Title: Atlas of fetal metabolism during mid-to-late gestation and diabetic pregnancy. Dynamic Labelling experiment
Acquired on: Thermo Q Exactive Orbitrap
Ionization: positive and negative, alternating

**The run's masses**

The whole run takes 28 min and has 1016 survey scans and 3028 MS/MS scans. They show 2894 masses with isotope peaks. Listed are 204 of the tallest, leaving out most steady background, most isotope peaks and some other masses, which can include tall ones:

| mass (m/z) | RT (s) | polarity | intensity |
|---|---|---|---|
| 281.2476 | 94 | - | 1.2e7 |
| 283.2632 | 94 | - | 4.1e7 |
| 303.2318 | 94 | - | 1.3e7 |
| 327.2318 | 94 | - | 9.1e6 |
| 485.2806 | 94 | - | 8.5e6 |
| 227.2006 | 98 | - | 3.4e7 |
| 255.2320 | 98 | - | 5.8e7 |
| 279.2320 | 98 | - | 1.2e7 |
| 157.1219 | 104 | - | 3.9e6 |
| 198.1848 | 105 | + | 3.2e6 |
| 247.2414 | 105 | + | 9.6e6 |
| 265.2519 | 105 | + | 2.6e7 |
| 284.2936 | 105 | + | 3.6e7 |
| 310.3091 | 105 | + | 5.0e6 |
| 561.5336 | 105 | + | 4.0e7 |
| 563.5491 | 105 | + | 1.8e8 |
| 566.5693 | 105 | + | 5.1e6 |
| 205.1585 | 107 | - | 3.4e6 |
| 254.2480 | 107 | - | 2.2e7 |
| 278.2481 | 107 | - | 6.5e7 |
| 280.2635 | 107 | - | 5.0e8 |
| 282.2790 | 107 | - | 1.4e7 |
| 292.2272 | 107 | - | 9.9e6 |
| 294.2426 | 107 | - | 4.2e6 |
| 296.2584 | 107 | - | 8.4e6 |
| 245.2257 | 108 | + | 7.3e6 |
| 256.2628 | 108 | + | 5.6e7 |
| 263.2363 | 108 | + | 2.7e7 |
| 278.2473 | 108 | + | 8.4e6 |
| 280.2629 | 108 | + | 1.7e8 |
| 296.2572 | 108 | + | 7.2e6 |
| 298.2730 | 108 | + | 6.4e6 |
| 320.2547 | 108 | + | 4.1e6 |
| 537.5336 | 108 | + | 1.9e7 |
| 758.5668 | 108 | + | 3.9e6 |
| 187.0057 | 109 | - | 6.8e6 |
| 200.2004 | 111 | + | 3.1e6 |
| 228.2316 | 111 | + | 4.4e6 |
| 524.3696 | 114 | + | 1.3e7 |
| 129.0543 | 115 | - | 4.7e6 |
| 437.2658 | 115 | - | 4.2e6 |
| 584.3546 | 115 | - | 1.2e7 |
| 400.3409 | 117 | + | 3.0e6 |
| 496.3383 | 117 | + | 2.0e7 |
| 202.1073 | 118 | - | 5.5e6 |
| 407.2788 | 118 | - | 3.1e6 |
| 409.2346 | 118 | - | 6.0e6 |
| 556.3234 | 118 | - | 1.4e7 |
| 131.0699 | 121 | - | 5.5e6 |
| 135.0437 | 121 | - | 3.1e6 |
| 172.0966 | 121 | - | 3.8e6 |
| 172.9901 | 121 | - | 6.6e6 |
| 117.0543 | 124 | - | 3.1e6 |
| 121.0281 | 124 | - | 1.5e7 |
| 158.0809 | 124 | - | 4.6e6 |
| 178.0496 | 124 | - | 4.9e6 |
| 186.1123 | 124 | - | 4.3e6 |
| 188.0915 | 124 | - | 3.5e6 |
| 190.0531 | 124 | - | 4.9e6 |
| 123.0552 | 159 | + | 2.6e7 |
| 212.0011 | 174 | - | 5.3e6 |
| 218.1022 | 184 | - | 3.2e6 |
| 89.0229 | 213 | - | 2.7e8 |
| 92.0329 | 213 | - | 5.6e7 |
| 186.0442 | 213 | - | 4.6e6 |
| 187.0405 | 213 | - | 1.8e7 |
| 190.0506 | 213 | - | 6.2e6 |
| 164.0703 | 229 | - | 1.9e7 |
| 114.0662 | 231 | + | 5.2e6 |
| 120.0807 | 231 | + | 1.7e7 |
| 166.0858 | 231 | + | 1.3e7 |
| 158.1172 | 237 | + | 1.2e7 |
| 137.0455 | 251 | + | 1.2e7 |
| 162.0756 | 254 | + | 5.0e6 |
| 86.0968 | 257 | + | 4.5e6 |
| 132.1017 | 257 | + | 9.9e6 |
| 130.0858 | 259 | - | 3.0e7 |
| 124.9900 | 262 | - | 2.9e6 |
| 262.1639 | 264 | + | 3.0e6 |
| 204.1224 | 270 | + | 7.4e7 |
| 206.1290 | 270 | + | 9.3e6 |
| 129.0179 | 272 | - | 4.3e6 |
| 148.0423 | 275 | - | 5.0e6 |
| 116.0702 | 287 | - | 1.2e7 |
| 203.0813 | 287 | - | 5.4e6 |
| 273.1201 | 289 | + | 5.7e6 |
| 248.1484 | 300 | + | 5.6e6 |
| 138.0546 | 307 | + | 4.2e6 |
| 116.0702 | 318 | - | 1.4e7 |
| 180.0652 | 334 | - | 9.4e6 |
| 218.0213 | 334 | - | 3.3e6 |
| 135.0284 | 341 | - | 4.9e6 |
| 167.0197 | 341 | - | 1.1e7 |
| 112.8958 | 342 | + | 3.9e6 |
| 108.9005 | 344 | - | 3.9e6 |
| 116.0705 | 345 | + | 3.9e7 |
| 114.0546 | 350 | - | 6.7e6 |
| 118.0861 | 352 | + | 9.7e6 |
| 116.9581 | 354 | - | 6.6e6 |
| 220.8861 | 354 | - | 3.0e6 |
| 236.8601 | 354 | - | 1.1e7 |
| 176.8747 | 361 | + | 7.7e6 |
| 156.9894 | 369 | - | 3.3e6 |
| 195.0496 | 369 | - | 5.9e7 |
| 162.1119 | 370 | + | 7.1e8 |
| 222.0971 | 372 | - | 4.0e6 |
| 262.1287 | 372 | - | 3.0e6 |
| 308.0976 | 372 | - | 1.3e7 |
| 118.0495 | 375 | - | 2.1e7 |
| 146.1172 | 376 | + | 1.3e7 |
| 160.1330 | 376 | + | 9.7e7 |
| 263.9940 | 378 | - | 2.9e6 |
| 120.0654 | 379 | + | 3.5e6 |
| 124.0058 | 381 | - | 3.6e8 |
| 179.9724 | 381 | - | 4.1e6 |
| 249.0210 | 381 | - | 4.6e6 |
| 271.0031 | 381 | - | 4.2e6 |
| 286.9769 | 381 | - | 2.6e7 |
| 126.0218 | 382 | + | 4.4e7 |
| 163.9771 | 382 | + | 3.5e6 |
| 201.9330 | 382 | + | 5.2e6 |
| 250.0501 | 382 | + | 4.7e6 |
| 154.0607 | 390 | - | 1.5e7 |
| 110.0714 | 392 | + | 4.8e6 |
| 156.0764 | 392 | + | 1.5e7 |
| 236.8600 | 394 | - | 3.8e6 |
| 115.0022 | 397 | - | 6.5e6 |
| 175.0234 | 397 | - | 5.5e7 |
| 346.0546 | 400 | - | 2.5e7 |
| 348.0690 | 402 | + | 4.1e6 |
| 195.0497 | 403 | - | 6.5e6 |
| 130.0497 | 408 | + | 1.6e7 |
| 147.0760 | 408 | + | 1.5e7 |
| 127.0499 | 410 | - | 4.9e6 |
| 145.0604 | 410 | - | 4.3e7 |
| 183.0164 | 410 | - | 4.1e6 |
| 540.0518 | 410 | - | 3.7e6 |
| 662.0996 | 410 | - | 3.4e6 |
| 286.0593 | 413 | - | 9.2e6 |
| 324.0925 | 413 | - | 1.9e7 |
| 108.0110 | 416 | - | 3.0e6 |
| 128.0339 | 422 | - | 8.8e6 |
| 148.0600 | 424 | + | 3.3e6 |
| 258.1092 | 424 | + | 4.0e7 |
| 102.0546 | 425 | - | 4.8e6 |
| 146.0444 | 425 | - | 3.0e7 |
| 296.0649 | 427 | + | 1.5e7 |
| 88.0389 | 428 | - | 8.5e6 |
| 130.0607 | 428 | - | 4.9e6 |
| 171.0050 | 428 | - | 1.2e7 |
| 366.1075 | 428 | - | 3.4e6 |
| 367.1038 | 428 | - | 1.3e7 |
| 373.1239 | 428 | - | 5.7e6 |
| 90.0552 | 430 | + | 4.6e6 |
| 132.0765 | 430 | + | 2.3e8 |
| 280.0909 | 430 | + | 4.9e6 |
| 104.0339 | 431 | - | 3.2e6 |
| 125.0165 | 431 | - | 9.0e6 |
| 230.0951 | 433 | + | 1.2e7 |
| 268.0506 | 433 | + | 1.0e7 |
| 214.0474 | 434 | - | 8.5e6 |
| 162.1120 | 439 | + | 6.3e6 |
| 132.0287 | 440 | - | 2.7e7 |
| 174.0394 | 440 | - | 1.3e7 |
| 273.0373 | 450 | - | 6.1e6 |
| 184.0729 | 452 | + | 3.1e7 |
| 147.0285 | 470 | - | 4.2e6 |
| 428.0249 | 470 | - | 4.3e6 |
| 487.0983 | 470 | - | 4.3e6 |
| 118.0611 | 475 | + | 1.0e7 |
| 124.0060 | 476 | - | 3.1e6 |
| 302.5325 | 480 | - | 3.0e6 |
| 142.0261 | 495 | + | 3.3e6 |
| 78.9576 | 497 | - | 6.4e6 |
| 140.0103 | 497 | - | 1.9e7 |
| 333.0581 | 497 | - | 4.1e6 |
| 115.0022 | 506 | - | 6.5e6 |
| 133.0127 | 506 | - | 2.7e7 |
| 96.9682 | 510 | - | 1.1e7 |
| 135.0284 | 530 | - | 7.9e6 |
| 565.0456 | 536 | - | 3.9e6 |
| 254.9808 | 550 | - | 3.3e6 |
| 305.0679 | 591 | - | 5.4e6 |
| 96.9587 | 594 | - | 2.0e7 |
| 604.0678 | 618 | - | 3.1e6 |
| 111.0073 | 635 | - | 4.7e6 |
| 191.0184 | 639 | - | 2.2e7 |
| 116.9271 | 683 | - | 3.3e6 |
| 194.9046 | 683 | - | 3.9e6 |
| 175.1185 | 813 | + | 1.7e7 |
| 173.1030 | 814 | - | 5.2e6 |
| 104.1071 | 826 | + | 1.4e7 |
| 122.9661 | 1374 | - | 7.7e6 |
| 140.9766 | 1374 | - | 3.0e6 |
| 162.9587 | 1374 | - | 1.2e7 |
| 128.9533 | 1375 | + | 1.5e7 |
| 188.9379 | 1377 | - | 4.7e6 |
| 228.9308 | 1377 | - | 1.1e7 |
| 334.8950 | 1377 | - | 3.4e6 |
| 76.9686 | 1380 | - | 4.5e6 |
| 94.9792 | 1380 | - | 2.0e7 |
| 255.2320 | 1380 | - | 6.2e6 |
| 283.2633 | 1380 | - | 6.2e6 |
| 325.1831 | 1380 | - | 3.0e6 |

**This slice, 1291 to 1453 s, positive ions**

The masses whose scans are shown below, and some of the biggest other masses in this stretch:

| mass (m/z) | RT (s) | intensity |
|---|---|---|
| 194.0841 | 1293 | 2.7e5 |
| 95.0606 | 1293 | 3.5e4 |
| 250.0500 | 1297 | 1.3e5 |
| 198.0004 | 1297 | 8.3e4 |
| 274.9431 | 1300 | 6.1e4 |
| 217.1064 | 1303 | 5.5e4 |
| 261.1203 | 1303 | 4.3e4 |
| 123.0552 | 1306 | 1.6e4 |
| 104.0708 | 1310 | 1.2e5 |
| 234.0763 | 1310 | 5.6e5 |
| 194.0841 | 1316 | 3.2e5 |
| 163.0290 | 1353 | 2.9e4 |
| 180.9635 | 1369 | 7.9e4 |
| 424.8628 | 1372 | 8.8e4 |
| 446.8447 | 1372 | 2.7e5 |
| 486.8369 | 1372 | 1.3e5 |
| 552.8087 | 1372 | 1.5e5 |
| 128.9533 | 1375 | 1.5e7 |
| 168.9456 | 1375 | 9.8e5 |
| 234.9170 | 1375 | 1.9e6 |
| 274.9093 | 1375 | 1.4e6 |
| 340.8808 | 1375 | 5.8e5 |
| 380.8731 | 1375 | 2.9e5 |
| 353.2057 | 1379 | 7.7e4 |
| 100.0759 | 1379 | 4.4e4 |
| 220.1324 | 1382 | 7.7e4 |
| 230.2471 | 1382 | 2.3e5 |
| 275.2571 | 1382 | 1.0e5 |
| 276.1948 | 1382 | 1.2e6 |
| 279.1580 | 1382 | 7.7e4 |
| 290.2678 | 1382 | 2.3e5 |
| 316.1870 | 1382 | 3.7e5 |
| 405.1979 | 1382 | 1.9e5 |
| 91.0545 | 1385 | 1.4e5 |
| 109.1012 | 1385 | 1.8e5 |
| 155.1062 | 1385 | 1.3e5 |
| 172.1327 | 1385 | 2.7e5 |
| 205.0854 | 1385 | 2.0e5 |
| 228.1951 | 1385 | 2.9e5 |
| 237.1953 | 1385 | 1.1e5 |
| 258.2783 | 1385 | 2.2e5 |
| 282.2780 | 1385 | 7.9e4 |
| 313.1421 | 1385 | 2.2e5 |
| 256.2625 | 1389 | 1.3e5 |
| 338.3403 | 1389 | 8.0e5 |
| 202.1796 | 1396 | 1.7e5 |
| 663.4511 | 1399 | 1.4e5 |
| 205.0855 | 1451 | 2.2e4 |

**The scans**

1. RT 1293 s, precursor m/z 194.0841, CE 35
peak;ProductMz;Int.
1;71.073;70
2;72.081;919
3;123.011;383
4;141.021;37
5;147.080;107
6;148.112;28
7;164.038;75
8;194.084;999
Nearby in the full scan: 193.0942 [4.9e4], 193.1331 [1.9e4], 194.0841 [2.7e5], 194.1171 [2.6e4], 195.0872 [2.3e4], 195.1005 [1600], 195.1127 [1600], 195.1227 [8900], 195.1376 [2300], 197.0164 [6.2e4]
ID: Best ion formula, uncertain: C7H16NO3S+.
Assigned peaks: 194.084: C7H16NO3S+ (precursor); 164.038: C5H10NO3S+; 123.011: C3H7O3S+; 72.081: C4H10N+

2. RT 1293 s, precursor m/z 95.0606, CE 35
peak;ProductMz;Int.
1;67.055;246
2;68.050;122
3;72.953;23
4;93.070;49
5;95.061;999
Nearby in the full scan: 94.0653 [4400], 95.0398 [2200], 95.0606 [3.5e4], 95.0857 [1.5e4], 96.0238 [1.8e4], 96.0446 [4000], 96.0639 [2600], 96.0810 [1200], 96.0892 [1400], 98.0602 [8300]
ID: Likely formula C5H6N2 ([M+H]+, ion C5H7N2+).

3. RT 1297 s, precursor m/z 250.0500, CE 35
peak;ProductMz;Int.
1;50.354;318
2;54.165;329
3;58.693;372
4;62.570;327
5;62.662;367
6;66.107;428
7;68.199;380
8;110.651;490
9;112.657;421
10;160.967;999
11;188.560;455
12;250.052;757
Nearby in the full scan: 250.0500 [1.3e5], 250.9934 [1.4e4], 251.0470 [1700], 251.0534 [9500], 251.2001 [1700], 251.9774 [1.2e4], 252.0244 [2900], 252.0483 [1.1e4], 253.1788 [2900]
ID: The ion is C7H17KNO4S+. This ion alone may not settle the call. Some main peaks are unassigned, so the spectrum may be mixed.

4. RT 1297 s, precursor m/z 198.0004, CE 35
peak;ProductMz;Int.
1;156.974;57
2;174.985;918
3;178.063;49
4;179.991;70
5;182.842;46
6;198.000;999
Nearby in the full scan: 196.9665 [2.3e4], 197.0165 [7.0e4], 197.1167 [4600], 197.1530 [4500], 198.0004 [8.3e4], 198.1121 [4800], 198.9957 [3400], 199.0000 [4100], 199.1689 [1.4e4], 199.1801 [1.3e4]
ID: Likely inorganic or metal-containing ion. A better scan would help confirm this.

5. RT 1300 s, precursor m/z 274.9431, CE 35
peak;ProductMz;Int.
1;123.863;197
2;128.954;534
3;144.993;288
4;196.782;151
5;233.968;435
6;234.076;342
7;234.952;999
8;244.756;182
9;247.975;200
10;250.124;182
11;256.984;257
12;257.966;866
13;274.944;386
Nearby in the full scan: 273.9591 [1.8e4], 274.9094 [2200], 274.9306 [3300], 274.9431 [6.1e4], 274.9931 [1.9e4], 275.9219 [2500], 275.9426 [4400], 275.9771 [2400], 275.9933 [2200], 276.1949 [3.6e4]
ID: Likely inorganic or metal-containing ion.

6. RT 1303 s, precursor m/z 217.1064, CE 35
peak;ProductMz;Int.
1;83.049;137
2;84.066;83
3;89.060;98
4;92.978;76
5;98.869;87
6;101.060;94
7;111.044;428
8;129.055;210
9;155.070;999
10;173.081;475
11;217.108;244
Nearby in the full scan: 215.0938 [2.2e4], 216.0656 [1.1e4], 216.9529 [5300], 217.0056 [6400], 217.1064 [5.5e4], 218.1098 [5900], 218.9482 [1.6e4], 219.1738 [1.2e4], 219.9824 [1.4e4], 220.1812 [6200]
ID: Tentatively Lactone G (AA-DEG), O=C1CCCCC(=O)OCCOCCO1 or a related isomer (C10H16O5, [M+H]+).
Assigned peaks: 217.108: C10H17O5+ (precursor); 173.081: C8H13O4+; 155.070: C8H11O3+; 129.055: C6H9O3+; 111.044: C6H7O2+; 101.060: C5H9O2+; 89.060: C4H9O2+; 83.049: C5H7O+
Ranked candidates for C10H16O5 [M+H]+: Lactone G (AA-DEG), O=C1CCCCC(=O)OCCOCCO1 0.30; something else 0.70

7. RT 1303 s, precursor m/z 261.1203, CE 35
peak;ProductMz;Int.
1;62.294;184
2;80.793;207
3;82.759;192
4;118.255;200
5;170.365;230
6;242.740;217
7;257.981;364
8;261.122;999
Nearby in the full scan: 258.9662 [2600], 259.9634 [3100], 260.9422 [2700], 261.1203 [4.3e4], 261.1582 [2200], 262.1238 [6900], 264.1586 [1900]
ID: The ion is C12H18N2NaO3+. This ion alone may not settle the call. Some main peaks are unassigned, so the spectrum may be mixed.

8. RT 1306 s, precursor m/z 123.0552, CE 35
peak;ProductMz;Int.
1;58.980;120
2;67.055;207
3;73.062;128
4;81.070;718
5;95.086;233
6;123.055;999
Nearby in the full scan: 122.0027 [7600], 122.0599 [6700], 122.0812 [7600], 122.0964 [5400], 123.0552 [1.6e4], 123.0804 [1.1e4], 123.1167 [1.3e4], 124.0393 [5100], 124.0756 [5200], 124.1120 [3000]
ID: The ion is C6H7N2O+. A better scan would help confirm this. The spectrum may be mixed.

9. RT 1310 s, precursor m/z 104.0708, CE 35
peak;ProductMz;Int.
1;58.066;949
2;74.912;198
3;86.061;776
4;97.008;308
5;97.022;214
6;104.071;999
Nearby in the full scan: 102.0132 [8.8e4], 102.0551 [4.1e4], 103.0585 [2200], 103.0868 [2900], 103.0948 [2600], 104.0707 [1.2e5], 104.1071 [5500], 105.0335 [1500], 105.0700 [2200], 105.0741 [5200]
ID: Likely formula C4H9NO2 ([M+H]+, ion C4H10NO2+).
Assigned peaks: 104.071: C4H10NO2+ (precursor); 86.061: C4H8NO+; 58.066: C3H8N+

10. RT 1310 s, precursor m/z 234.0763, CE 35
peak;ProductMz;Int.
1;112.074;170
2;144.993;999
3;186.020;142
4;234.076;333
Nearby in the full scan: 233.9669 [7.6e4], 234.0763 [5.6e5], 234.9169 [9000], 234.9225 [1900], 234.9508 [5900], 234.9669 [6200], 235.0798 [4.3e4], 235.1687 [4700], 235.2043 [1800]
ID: Tentatively C[N+](C)(CCO)CCCS(=O)(=O)[O-] (C7H17NO4S, [M+Na]+).
Assigned peaks: 234.076: C7H17NNaO4S+ (precursor); 144.993: C3H6NaO3S+; 112.074: C4H11NNaO+
Ranked candidates for C7H17NO4S [M+Na]+: C[N+](C)(CCO)CCCS(=O)(=O)[O-] 0.53; something else 0.47

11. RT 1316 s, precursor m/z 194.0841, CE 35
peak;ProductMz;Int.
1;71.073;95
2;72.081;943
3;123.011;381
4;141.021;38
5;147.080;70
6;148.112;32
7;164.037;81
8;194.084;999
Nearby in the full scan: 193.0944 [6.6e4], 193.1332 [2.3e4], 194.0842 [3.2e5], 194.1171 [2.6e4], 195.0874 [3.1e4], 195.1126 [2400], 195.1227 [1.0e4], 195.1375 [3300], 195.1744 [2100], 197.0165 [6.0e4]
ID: Best ion formula, uncertain: C7H16NO3S+.
Assigned peaks: 194.084: C7H16NO3S+ (precursor); 164.037: C5H10NO3S+; 123.011: C3H7O3S+; 72.081: C4H10N+

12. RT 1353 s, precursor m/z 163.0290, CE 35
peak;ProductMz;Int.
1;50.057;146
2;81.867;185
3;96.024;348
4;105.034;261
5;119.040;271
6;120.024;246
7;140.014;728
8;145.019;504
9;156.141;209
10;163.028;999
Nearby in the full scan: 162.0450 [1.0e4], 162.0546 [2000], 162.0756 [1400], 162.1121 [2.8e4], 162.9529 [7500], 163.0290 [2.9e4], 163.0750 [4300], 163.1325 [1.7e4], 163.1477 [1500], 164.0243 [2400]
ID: Precursor loses H2O to 145.019, HNCO to 120.024, CO2 to 119.040. No formula scored well. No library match. The spectrum may be mixed.

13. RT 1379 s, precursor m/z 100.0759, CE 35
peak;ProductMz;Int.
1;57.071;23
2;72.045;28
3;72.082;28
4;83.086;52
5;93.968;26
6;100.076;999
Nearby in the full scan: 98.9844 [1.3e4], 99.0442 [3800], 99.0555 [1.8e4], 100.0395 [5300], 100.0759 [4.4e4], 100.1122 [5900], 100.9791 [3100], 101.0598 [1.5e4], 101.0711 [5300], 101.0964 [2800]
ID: Best ion formula, uncertain: C5H10NO+.
Assigned peaks: 100.076: C5H10NO+ (precursor); 72.082: C4H10N+; 72.045: C3H6NO+; 57.071: C4H9+

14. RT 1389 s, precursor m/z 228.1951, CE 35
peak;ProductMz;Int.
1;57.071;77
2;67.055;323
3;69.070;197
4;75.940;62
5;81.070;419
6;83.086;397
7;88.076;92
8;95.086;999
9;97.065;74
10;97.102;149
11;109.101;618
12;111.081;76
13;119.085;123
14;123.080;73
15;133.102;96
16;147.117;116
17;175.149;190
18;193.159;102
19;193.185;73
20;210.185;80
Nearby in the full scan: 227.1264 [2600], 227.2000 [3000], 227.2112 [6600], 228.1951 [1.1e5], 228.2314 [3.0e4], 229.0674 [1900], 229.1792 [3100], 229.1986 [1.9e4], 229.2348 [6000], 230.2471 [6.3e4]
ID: The ion is C13H26NO2+.
Assigned peaks: 210.185: C13H24NO+; 193.159: C13H21O+; 175.149: C13H19+; 147.117: C11H15+; 133.102: C10H13+; 123.080: C8H11O+; 119.085: C9H11+; 111.081: C7H11O+; 109.101: C8H13+; 97.102: C7H13+; 97.065: C6H9O+; 95.086: C7H11+; 88.076: C4H10NO+; 83.086: C6H11+; 81.070: C6H9+; 69.070: C5H9+; 67.055: C5H7+; 57.071: C4H9+

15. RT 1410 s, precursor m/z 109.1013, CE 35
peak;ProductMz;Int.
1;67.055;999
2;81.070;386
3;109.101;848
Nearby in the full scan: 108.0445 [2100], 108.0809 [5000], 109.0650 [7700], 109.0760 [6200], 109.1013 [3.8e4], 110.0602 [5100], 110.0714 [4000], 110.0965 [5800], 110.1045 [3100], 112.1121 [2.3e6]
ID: This mass peaks at the same time as that of scan 14, which has this ion among its fragments, so it may be a piece formed before the scan. From this scan alone: The ion is C8H13+.
Assigned peaks: 109.101: C8H13+ (precursor); 81.070: C6H9+; 67.055: C5H7+

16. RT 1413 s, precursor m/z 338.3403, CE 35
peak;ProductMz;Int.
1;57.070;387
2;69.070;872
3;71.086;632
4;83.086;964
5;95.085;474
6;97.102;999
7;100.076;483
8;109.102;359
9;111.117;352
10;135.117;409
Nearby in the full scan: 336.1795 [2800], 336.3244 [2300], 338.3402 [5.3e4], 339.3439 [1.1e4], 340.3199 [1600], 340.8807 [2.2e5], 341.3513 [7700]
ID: C22H43NO, [M+H]+: FA 22:1 amide or an isomer (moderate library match). The chain is known only by its carbons and double bonds.
Assigned peaks: 135.117: C10H15+; 111.117: C8H15+; 109.102: C8H13+; 100.076: C5H10NO+; 97.102: C7H13+; 95.085: C7H11+; 83.086: C6H11+; 71.086: C5H11+; 69.070: C5H9+; 57.070: C4H9+

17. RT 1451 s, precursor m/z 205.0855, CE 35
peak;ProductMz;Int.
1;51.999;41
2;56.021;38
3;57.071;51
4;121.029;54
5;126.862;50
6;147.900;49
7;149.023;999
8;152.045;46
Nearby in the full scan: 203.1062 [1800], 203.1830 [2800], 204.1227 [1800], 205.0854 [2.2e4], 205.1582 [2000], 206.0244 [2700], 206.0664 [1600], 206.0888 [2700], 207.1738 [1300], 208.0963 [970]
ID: Likely Monobutyl phthalate, CCCCOC(=O)c1ccccc1C(=O)O or a close isomer (C12H14O4, [M+H-H2O]+).
Assigned peaks: 149.023: C8H5O3+; 121.029: C7H5O2+; 57.071: C4H9+
Ranked candidates for C12H14O4 [M+H-H2O]+: Monobutyl phthalate, CCCCOC(=O)c1ccccc1C(=O)O 0.40; something else 0.60

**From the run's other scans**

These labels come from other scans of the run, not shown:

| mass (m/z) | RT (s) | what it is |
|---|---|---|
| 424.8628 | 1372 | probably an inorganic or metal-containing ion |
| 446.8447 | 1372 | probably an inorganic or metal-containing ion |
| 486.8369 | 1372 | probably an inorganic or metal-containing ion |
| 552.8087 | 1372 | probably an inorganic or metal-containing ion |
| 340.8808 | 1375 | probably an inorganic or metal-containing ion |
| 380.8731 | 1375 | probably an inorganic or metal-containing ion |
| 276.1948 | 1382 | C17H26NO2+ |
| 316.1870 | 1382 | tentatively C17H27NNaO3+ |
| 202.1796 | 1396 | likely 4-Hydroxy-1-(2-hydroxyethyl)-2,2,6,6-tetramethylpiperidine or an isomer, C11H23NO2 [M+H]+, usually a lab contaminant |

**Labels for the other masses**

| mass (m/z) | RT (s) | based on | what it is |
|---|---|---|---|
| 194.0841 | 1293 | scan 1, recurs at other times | tentatively C7H16NO3S+ (perhaps background, or a peak's tail) |
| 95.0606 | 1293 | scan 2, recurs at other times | probably C5H6N2 [M+H]+ (perhaps background, or a peak's tail) |
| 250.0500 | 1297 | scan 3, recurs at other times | probably C7H17KNO4S+ (the spectrum may be mixed) (perhaps background, or a peak's tail) |
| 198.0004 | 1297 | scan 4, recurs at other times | probably an inorganic or metal-containing ion (perhaps background, or a peak's tail) |
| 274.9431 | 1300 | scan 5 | probably an inorganic or metal-containing ion |
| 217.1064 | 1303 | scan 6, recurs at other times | tentatively Lactone G (AA-DEG) or an isomer, C10H16O5 [M+H]+, usually a lab contaminant (perhaps background, or a peak's tail) |
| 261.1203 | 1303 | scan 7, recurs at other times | probably C12H18N2NaO3+ (the spectrum may be mixed) (perhaps background, or a peak's tail) |
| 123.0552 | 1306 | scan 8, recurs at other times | probably C6H7N2O+ (the spectrum may be mixed) (perhaps background, or a peak's tail) |
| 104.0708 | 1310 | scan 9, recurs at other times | probably C4H9NO2 [M+H]+ (perhaps background, or a peak's tail) |
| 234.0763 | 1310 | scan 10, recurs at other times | tentatively C[N+](C)(CCO)CCCS(=O)(=O)[O-], C7H17NO4S [M+Na]+, usually a lab contaminant (perhaps background, or a peak's tail) |
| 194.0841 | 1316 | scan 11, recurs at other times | tentatively C7H16NO3S+ (perhaps background, or a peak's tail) |
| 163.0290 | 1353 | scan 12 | not assigned |
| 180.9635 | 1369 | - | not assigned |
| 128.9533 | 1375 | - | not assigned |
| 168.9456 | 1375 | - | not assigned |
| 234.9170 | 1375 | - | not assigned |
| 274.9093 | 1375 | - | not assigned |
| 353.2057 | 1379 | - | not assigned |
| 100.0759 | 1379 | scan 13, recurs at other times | tentatively C5H10NO+ (perhaps background, or a peak's tail) |
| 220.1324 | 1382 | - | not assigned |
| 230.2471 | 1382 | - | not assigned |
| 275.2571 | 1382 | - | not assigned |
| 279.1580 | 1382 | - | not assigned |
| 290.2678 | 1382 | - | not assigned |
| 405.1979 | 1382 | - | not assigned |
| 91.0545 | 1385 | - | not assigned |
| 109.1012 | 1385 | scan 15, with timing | C8H13+, probably an in-source fragment of the molecule that gives 338.3403 (tentatively FA 22:1 amide or an isomer), usually a lab contaminant |
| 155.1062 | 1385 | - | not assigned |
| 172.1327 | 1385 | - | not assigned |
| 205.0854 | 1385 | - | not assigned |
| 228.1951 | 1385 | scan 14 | C13H26NO2+ |
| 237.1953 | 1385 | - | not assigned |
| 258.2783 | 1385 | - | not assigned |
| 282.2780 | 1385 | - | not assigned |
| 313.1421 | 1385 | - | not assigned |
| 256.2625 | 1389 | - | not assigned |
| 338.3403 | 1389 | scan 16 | tentatively FA 22:1 amide or an isomer, C22H43NO [M+H]+, usually a lab contaminant |
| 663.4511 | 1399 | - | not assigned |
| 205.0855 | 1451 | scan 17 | likely Monobutyl phthalate or an isomer, C12H14O4 [M+H-H2O]+, usually a lab contaminant |

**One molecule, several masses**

- At 1389 s, 2 masses probably come from one molecule, tentatively FA 22:1 amide or an isomer (C22H43NO), usually a lab contaminant: 338.3403 [M+H]+ and 109.1012 fragment.